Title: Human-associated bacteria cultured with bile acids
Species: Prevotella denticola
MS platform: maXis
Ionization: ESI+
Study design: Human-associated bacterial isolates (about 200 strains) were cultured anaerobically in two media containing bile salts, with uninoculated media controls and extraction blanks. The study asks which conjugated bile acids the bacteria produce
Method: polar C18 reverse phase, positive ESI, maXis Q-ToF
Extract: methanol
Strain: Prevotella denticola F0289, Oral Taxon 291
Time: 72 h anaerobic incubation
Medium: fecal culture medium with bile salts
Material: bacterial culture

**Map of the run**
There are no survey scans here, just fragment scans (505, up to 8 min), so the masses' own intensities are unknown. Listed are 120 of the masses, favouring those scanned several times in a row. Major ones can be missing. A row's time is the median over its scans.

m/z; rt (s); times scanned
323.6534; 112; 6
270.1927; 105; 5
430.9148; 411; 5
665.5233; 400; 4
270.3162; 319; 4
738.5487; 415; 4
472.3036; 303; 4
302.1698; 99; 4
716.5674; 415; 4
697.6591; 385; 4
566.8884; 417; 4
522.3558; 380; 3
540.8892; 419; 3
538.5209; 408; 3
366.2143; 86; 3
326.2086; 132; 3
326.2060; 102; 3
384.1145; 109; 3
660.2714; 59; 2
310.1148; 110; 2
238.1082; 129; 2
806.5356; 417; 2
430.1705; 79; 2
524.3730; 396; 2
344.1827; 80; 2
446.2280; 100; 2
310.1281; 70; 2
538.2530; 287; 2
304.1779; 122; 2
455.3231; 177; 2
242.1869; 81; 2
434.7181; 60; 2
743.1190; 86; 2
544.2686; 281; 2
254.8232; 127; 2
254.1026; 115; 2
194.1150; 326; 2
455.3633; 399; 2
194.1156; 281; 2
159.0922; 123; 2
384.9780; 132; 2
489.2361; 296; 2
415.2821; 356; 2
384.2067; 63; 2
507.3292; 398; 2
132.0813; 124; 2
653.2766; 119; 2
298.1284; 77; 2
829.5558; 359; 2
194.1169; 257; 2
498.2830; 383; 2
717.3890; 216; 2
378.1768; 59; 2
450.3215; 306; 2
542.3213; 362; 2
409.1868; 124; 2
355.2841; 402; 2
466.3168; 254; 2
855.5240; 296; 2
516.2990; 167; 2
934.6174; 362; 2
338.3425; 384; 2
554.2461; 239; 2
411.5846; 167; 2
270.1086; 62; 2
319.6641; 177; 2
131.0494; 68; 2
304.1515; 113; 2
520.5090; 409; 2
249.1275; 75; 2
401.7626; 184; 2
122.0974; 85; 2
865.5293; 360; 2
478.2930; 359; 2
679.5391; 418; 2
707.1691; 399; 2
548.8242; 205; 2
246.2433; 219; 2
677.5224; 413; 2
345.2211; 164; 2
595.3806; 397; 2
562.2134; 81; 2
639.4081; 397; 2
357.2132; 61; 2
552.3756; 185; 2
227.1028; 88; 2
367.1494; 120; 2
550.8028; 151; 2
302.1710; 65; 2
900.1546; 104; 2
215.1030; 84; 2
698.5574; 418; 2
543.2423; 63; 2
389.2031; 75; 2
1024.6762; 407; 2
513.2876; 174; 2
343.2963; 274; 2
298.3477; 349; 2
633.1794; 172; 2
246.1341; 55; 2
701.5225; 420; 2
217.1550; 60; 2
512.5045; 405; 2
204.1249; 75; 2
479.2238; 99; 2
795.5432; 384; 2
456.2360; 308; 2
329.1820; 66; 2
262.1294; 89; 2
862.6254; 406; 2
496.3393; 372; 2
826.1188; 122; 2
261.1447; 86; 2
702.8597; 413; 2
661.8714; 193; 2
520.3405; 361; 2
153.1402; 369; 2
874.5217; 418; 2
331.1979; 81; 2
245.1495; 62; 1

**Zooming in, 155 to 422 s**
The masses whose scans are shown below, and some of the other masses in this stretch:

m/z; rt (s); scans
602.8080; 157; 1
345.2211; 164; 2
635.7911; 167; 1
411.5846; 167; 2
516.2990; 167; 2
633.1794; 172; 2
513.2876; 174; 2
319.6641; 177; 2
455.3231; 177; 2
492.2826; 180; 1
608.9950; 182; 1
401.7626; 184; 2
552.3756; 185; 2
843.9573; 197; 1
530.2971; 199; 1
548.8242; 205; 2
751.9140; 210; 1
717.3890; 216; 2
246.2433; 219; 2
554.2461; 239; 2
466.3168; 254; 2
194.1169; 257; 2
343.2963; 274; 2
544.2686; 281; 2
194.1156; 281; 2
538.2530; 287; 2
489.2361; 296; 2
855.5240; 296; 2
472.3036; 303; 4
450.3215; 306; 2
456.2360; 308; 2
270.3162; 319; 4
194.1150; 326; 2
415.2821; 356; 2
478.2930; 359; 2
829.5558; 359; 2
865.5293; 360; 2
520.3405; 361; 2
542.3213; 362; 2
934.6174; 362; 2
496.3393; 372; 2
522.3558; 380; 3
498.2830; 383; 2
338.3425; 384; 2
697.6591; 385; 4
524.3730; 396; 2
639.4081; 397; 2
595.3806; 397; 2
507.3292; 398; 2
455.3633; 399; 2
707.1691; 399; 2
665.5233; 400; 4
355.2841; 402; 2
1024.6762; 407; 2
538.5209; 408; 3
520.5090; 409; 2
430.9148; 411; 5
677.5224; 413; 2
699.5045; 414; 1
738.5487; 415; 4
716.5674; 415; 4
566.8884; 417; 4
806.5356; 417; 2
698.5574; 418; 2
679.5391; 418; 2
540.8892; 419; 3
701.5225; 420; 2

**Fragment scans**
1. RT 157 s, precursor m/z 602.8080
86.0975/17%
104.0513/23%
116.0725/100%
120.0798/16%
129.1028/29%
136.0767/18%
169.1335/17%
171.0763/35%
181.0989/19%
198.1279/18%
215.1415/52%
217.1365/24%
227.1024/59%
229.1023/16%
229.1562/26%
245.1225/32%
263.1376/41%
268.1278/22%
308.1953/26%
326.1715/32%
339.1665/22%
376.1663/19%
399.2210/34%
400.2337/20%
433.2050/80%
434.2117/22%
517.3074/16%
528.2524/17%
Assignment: By mass alone: 169.1335 C9H17N2O+, 129.1028 C6H13N2O+. No formula scored well. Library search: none.

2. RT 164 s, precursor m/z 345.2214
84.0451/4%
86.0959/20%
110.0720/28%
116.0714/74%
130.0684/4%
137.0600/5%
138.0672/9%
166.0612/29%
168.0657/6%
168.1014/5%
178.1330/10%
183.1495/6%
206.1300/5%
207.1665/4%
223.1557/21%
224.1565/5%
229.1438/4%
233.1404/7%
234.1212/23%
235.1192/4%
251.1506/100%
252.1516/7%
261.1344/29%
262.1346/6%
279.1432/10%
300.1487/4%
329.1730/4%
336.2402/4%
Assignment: By mass alone: 116.0714 C5H10NO2+, 110.0720 C5H8N3+. Commonly read as 110.0720 (histidine immonium), though other structures fit. No formula scored well. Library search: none.

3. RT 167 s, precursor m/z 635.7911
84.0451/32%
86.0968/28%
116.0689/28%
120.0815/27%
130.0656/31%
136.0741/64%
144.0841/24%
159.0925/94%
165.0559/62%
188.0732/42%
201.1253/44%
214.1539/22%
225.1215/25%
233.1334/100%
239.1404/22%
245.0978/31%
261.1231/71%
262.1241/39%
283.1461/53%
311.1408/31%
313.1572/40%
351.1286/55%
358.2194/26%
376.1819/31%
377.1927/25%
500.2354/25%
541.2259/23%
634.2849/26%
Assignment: By mass alone: 159.0925 C10H11N2+, 130.0656 C9H8N+, 120.0815 C8H10N+, 86.0968 C5H12N+, 84.0451 C4H6NO+. Commonly read as 159.0925 (tryptophan immonium), 130.0656 (indole methylene), 120.0815 (phenylalanine immonium), though other structures fit. No formula scored well. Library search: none.

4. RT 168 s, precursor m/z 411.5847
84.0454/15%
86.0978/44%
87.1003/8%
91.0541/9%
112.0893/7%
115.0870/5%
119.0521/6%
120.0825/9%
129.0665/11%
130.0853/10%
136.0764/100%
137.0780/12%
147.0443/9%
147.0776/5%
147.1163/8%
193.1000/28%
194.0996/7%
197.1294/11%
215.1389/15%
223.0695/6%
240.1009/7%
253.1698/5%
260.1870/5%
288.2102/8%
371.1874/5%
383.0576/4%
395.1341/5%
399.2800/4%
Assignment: By mass alone: 136.0764 C8H10NO+, 129.0665 C5H9N2O2+, 91.0541 C7H7+. Commonly read as 136.0764 (tyrosine immonium), though other structures fit. No formula scored well. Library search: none.

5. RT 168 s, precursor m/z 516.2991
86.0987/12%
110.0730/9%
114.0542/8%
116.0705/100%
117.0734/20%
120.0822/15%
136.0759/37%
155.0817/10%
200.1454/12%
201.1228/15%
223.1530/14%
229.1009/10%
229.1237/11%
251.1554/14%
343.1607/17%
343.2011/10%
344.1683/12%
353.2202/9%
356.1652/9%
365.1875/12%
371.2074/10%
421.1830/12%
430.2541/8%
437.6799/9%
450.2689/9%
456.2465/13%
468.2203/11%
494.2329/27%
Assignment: By mass alone: 155.0817 C7H11N2O2+, 136.0759 C8H10NO+, 116.0705 C5H10NO2+. Commonly read as 136.0759 (tyrosine immonium), though other structures fit. No formula scored well. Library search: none.

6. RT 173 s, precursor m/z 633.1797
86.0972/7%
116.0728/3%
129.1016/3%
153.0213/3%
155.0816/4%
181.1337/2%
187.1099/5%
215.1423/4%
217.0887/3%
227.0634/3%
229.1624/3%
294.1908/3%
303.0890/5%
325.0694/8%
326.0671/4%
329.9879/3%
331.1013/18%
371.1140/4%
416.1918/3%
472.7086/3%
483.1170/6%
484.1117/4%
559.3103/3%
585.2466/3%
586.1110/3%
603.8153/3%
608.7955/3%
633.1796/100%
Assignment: By mass alone: 155.0816 C7H11N2O2+. No formula scored well. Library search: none.

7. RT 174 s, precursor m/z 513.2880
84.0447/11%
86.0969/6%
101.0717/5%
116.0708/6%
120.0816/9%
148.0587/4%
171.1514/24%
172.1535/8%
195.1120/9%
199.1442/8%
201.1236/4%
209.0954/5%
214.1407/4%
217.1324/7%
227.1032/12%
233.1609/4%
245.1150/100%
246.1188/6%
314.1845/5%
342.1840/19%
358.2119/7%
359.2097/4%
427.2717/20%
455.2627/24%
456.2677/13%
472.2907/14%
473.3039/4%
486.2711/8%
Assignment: By mass alone: 120.0816 C8H10N+, 116.0708 C5H10NO2+, 86.0969 C5H12N+, 84.0447 C4H6NO+. No formula scored well. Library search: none.

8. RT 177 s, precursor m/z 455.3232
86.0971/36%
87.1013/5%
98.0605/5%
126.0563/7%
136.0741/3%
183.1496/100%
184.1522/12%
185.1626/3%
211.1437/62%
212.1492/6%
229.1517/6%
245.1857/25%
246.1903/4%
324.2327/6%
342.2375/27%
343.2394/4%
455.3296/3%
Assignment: Ion C23H43N4O5+, likely [M+H]+ of C23H42N4O5; structure open.
Assigned peaks: 324.2327 = C22H30NO+ | 245.1857 = C12H25N2O3+ | 211.1437 = C11H19N2O2+ | 183.1496 = C10H19N2O+ | 98.0605 = C5H8NO+ | 86.0971 = C5H12N+

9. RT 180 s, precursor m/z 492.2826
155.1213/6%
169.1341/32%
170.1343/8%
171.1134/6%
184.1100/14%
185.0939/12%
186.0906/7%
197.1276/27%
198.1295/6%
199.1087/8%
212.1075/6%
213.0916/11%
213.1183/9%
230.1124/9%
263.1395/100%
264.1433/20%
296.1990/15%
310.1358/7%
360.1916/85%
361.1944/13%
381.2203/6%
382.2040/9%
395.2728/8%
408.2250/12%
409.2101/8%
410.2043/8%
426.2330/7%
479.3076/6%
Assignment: By mass alone: 171.1134 C8H15N2O2+, 169.1341 C9H17N2O+. No formula scored well. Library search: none.

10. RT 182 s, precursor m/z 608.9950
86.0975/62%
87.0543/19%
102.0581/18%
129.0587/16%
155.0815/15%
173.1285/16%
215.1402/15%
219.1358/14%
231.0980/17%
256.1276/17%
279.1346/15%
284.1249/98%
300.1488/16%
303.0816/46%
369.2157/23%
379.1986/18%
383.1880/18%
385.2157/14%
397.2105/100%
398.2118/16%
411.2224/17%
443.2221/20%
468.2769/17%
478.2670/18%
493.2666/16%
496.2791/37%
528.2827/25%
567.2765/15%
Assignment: By mass alone: 173.1285 C8H17N2O2+, 155.0815 C7H11N2O2+. No formula scored well. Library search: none.

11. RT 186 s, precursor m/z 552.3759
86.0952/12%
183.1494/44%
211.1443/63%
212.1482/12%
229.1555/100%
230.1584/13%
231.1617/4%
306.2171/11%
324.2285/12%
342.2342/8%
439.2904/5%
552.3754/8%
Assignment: Ion C28H50N5O6+, likely [M+H]+ of C28H49N5O6; structure open.
Structure candidates for C28H49N5O6 [M+H]+, most likely first: CC(C)CC(N)C(=O)N1CCCC1C(=O)NC(CC(C)C)C(=O)N1CCCC1C(=O)NC(CC(C)C)C(=O)O, p=33% | CCC(C)C(N)C(=O)N1CCCC1C(=O)NC(C(=O)N1CCCC1C(=O)NC(C(=O)O)C(C)CC)C(C)CC (in silico), p=10% | something else, p=57%
Assigned peaks: 552.3754 = C28H50N5O6+ (precursor) | 324.2285 = C17H30N3O3+ | 229.1555 = C11H21N2O3+ | 211.1443 = C11H19N2O2+ | 183.1494 = C10H19N2O+

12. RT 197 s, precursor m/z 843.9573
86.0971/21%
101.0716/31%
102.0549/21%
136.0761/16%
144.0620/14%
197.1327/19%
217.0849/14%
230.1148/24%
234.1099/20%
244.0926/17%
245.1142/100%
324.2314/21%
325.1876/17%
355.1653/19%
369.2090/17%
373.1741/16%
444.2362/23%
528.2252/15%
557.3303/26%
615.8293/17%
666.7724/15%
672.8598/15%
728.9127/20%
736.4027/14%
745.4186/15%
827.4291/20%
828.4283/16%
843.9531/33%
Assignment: By mass alone: 136.0761 C8H10NO+, 102.0549 C4H8NO2+, 101.0716 C4H9N2O+, 86.0971 C5H12N+. Commonly read as 136.0761 (tyrosine immonium), 86.0971 (leucine or isoleucine immonium), though other structures fit. No formula scored well. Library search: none.

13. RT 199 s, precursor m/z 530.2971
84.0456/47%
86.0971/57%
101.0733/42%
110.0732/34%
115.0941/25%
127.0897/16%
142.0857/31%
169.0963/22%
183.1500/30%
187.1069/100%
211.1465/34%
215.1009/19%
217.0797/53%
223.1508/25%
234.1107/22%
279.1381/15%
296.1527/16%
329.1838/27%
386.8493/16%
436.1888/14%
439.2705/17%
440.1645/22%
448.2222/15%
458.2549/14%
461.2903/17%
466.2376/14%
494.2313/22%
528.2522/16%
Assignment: Tentative composition C27H40N5O6+. The call may need more than this one scan.
Assigned peaks: 461.2903 = C25H39N3O5+• | 439.2705 = C25H35N4O3+ loss of C2H5NO3 | 296.1527 = C18H20N2O2+• | 279.1381 = C19H19O2+ | 215.1009 = C7H13N5O3+• | 183.1500 = C10H19N2O+ | 169.0963 = C6H11N5O+• | 142.0857 = C7H12NO2+ | 86.0971 = C5H12N+ | 84.0456 = C4H6NO+

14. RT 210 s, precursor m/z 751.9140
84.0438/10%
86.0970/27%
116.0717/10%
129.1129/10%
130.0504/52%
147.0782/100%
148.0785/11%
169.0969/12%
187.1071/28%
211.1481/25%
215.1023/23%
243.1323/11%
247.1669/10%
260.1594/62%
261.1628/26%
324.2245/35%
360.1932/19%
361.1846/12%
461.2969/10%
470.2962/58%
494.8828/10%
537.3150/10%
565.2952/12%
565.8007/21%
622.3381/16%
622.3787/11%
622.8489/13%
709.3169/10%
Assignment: By mass alone: 130.0504 C5H8NO3+, 86.0970 C5H12N+. Commonly read as 86.0970 (leucine or isoleucine immonium), though other structures fit. No formula scored well. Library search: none.

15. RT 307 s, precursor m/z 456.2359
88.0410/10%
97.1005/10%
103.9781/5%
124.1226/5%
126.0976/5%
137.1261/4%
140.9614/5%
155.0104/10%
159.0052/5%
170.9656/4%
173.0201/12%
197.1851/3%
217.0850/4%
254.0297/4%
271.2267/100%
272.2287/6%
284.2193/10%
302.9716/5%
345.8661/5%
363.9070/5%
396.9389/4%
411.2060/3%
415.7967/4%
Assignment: Composition C19H39NO9P+; not identified further. Likely class: Glycerophospholipids.
Assigned peaks: 271.2267 = C16H31O3+ loss of C3H8NO6P | 217.0850 = C6H18O6P+ | 159.0052 = C2H8O6P+ | 155.0104 = C3H8O5P+ | 97.1005 = C7H13+

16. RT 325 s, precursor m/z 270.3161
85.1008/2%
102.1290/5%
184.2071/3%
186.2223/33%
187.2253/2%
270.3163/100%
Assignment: Composition C18H40N+; not identified further. Likely class: Organonitrogen compounds.
Assigned peaks: 270.3163 = C18H40N+ (precursor) | 186.2223 = C12H28N+ loss of C6H12 | 184.2071 = C12H26N+ loss of C6H14 | 85.1008 = C6H13+ loss of C12H27N

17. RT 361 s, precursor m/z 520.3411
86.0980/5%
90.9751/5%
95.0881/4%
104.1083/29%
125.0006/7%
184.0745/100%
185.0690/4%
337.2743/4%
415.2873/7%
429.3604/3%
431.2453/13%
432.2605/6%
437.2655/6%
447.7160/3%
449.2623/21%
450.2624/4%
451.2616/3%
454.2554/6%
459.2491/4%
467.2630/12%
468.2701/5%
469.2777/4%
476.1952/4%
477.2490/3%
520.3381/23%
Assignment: LPC 18:2, C26H50NO7P, [M+H]+; lysophosphatidylcholine by its class-specific fragments.
Assigned peaks: 520.3381 = C26H51NO7P+ (precursor) | 450.2624 = C21H41NO7P+ loss of C5H10 | 431.2453 = C21H38NO6P+• | 184.0745 = C5H15NO4P+ | 125.0006 = C2H6O4P+

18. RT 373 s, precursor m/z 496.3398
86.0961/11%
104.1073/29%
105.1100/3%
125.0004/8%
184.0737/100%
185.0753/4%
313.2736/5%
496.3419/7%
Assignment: LPC 16:0, C24H50NO7P, [M+H]+; lysophosphatidylcholine by its class-specific fragments.
Assigned peaks: 496.3419 = C24H51NO7P+ (precursor) | 313.2736 = C19H37O3+ loss of C5H14NO4P | 184.0737 = C5H15NO4P+ | 125.0004 = C2H6O4P+ | 104.1073 = C5H14NO+ | 86.0961 = C5H12N+

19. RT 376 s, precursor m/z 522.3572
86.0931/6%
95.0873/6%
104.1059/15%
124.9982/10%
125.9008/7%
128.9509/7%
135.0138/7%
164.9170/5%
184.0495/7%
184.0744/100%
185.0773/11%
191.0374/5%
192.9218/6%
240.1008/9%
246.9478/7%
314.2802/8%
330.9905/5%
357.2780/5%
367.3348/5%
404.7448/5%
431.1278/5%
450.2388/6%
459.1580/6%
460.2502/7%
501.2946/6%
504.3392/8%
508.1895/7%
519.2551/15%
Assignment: Fragments are those of a lysophosphatidylcholine. Mass fits LPC 18:1, C26H52NO7P, as [M+H]+. The chain is known only by its carbons and double bonds.
Assigned peaks: 240.1008 = C8H19NO5P+ | 184.0744 = C5H15NO4P+

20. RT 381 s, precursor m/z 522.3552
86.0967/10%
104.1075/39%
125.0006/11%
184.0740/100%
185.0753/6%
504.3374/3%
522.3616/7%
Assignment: Fragments are those of a lysophosphatidylcholine. Mass fits LPC 18:1, C26H52NO7P, as [M+H]+.
Assigned peaks: 522.3616 = C26H53NO7P+ (precursor) | 184.0740 = C5H15NO4P+ | 125.0006 = C2H6O4P+ | 104.1075 = C5H14NO+ | 86.0967 = C5H12N+

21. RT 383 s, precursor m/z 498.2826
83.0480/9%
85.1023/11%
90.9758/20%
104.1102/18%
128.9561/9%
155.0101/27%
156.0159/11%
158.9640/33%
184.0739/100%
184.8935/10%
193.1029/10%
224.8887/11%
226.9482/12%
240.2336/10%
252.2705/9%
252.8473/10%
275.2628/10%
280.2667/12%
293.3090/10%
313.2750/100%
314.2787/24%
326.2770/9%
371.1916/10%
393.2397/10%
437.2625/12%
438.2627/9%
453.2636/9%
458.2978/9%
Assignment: Tentatively the lipid LPS 16:0 (C22H44NO9P, [M+H]+).
Assigned peaks: 453.2636 = C21H42O8P+ loss of CH3NO | 438.2627 = C20H41NO7P+ loss of C2H4O2 | 313.2750 = C19H37O3+ loss of C3H8NO6P | 240.2336 = C15H30NO+ | 184.0739 = C5H15NO4P+ | 155.0101 = C3H8O5P+ | 85.1023 = C6H13+

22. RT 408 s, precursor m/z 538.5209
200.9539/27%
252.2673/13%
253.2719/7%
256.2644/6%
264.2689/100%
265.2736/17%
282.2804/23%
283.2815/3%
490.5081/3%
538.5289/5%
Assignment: [M+H]+ of Cer 18:1;O2/16:0, C34H67NO3 (rule-based lipid annotation). Double-bond positions are not determined.
Assigned peaks: 282.2804 = C18H36NO+ | 264.2689 = C18H34N+ | 256.2644 = C16H34NO+

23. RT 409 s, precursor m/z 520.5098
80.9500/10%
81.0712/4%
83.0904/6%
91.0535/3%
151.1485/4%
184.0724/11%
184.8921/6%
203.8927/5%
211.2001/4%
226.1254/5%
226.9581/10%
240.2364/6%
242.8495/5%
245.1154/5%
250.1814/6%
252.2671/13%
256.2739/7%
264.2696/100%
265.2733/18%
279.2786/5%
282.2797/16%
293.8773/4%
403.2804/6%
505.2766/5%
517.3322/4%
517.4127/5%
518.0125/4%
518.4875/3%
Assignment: Comes out with scan 22, and together they fit one molecule, C34H67NO3, as [M+H]+ there and [M+H-H2O]+ here. That would make the ion C34H66NO2+.
Assigned peaks: 282.2797 = C18H36NO+ | 264.2696 = C18H34N+

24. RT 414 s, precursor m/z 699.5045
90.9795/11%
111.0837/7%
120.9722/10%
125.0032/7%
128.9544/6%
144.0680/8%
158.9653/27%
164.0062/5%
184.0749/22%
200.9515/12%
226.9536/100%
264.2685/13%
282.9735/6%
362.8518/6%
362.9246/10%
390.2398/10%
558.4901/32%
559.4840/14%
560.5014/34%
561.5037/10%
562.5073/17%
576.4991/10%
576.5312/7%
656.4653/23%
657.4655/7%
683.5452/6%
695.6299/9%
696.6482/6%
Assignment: Tentative composition C38H72N2O7P+. This scan alone may not settle the call.

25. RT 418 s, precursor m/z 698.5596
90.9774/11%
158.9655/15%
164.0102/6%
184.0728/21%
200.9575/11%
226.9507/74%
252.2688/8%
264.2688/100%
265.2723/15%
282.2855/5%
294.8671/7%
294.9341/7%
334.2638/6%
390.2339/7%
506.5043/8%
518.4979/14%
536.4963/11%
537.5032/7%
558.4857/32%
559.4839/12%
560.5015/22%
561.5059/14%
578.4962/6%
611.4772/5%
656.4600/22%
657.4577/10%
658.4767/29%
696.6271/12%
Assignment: HexCer 18:1;O2/16:1, C40H75NO8, [M+H]+; hexosylceramide by its class-specific fragments.
Assigned peaks: 578.4962 = C39H64NO2+ | 537.5032 = C38H65O+ | 536.4963 = C38H64O+• | 264.2688 = C18H34N+ | 252.2688 = C17H34N+

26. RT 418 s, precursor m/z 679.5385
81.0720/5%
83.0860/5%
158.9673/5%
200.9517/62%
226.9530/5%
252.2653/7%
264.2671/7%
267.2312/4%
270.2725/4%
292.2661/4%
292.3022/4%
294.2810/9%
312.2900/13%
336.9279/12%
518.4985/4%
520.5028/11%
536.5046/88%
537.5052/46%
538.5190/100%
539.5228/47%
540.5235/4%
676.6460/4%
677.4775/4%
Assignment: [M+H]+ of PE-Cer 34:0;O3, C36H75N2O7P.
Assigned peaks: 538.5190 = C34H68NO3+ loss of C2H8NO4P | 536.5046 = C34H66NO3+ | 312.2900 = C19H38NO2+ | 83.0860 = C6H11+

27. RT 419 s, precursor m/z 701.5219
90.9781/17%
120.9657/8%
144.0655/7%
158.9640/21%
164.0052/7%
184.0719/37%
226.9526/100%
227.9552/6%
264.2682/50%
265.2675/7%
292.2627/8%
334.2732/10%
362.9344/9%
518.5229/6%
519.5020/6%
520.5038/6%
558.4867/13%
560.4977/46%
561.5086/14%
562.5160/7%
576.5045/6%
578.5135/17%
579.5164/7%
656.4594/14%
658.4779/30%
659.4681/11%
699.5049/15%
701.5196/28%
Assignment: Elutes with scan 26, and the two masses fit one molecule, C36H75N2O7P, as [M+H]+ there and [M+Na]+ here. That would make the ion C36H75N2NaO7P+.

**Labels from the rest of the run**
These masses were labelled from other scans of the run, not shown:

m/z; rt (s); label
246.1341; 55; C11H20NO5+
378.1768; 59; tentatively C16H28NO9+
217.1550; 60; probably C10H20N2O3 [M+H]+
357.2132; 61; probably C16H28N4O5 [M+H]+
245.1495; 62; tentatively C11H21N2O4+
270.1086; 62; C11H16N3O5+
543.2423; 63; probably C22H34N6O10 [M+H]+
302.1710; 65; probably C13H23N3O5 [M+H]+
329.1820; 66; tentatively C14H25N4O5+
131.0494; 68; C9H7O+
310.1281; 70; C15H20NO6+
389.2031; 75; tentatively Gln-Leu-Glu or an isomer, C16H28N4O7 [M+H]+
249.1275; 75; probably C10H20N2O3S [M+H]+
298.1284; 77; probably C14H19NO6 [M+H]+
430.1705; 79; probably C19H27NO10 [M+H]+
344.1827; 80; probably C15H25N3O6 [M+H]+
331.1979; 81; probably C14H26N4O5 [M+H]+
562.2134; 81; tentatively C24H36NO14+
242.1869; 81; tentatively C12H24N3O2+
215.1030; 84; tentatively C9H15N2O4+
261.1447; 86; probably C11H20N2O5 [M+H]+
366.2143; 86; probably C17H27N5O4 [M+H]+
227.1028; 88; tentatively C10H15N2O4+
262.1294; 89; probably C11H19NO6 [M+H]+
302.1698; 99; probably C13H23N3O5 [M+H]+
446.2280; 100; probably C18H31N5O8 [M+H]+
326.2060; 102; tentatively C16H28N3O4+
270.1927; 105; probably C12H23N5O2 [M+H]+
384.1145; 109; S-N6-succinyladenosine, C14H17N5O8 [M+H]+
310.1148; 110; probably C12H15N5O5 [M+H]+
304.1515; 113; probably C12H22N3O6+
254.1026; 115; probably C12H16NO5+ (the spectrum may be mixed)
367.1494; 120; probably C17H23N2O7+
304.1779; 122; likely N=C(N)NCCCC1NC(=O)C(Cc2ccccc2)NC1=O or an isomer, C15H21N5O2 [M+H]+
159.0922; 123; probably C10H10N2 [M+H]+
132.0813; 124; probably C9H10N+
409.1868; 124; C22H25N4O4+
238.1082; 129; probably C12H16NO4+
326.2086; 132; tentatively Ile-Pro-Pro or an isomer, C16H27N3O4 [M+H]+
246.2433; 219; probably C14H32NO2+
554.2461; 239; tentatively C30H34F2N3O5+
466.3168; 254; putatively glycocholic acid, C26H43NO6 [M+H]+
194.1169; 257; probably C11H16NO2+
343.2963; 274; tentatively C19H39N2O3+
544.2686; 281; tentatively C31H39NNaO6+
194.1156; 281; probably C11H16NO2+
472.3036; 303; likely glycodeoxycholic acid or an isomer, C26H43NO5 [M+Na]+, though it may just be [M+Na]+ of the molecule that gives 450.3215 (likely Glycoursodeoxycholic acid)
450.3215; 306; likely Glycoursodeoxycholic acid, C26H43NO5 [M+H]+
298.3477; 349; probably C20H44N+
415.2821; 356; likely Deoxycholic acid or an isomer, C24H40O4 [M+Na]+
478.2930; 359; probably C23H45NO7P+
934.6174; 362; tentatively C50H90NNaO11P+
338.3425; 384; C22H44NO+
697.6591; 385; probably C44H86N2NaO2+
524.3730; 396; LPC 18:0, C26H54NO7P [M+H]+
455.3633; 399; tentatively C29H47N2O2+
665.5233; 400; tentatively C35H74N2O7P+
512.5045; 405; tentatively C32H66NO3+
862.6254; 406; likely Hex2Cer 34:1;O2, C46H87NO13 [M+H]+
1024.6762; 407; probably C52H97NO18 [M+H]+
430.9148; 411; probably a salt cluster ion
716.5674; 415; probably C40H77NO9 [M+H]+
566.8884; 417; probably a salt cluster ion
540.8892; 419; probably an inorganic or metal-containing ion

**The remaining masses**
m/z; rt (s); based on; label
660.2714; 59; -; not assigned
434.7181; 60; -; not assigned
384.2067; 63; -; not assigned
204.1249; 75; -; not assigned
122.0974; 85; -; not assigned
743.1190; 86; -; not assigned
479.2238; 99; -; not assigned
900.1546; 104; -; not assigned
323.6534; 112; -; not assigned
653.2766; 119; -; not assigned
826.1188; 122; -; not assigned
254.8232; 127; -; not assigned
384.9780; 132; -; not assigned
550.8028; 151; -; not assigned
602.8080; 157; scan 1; not assigned
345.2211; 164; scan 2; not assigned
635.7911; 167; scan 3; not assigned
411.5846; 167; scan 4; not assigned
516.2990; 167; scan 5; not assigned
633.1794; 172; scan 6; not assigned
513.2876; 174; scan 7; not assigned
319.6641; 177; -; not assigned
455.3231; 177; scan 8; probably C23H42N4O5 [M+H]+
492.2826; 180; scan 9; not assigned
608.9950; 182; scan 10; not assigned
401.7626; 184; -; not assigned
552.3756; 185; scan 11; probably C28H49N5O6 [M+H]+
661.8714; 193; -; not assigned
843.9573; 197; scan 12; not assigned
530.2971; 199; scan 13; tentatively C27H40N5O6+
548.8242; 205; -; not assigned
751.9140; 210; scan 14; not assigned
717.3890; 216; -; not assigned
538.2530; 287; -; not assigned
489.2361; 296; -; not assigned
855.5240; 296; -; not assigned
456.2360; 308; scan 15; C19H39NO9P+
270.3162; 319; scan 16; C18H40N+
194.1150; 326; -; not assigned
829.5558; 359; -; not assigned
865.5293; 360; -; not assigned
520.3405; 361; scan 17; LPC 18:2, C26H50NO7P [M+H]+
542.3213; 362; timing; probably [M+Na]+ of the molecule that gives 520.3405 (LPC 18:2)
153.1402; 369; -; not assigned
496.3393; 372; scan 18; LPC 16:0, C24H50NO7P [M+H]+
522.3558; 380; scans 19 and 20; LPC 18:1, C26H52NO7P [M+H]+
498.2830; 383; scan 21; tentatively LPS 16:0, C22H44NO9P [M+H]+
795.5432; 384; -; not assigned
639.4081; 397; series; probably a PEG-type polymer or detergent, in a series 44.026 Da apart in neutral mass
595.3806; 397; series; probably a PEG-type polymer or detergent, in a series 44.026 Da apart in neutral mass
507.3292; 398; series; probably a PEG-type polymer or detergent, in a series 44.026 Da apart in neutral mass
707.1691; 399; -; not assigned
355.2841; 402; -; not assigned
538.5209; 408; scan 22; Cer 18:1;O2/16:0, C34H67NO3 [M+H]+
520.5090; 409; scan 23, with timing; probably [M+H-H2O]+ of the molecule that gives 538.5209 (Cer 18:1;O2/16:0)
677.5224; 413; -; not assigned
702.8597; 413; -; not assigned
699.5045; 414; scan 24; tentatively C38H72N2O7P+
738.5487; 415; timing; probably [M+Na]+ of the molecule that gives 716.5674 (C40H77NO9)
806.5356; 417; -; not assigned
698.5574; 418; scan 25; HexCer 18:1;O2/16:1, C40H75NO8 [M+H]+
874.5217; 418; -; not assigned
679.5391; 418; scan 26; PE-Cer 34:0;O3, C36H75N2O7P [M+H]+
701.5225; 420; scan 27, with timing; probably [M+Na]+ of the molecule that gives 679.5391 (PE-Cer 34:0;O3)

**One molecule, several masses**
- At 361 s, 2 masses probably come from one molecule, LPC 18:2 (C26H50NO7P): 520.3405 [M+H]+ and 542.3213 [M+Na]+.
- At 408 s, 2 masses probably come from one molecule, Cer 18:1;O2/16:0 (C34H67NO3): 538.5209 [M+H]+ and 520.5090 [M+H-H2O]+.
- At 415 s, 2 masses probably come from one molecule, C40H77NO9: 716.5674 [M+H]+ and 738.5487 [M+Na]+.
- At 418 s, 2 masses probably come from one molecule, PE-Cer 34:0;O3 (C36H75N2O7P): 679.5391 [M+H]+ and 701.5225 [M+Na]+.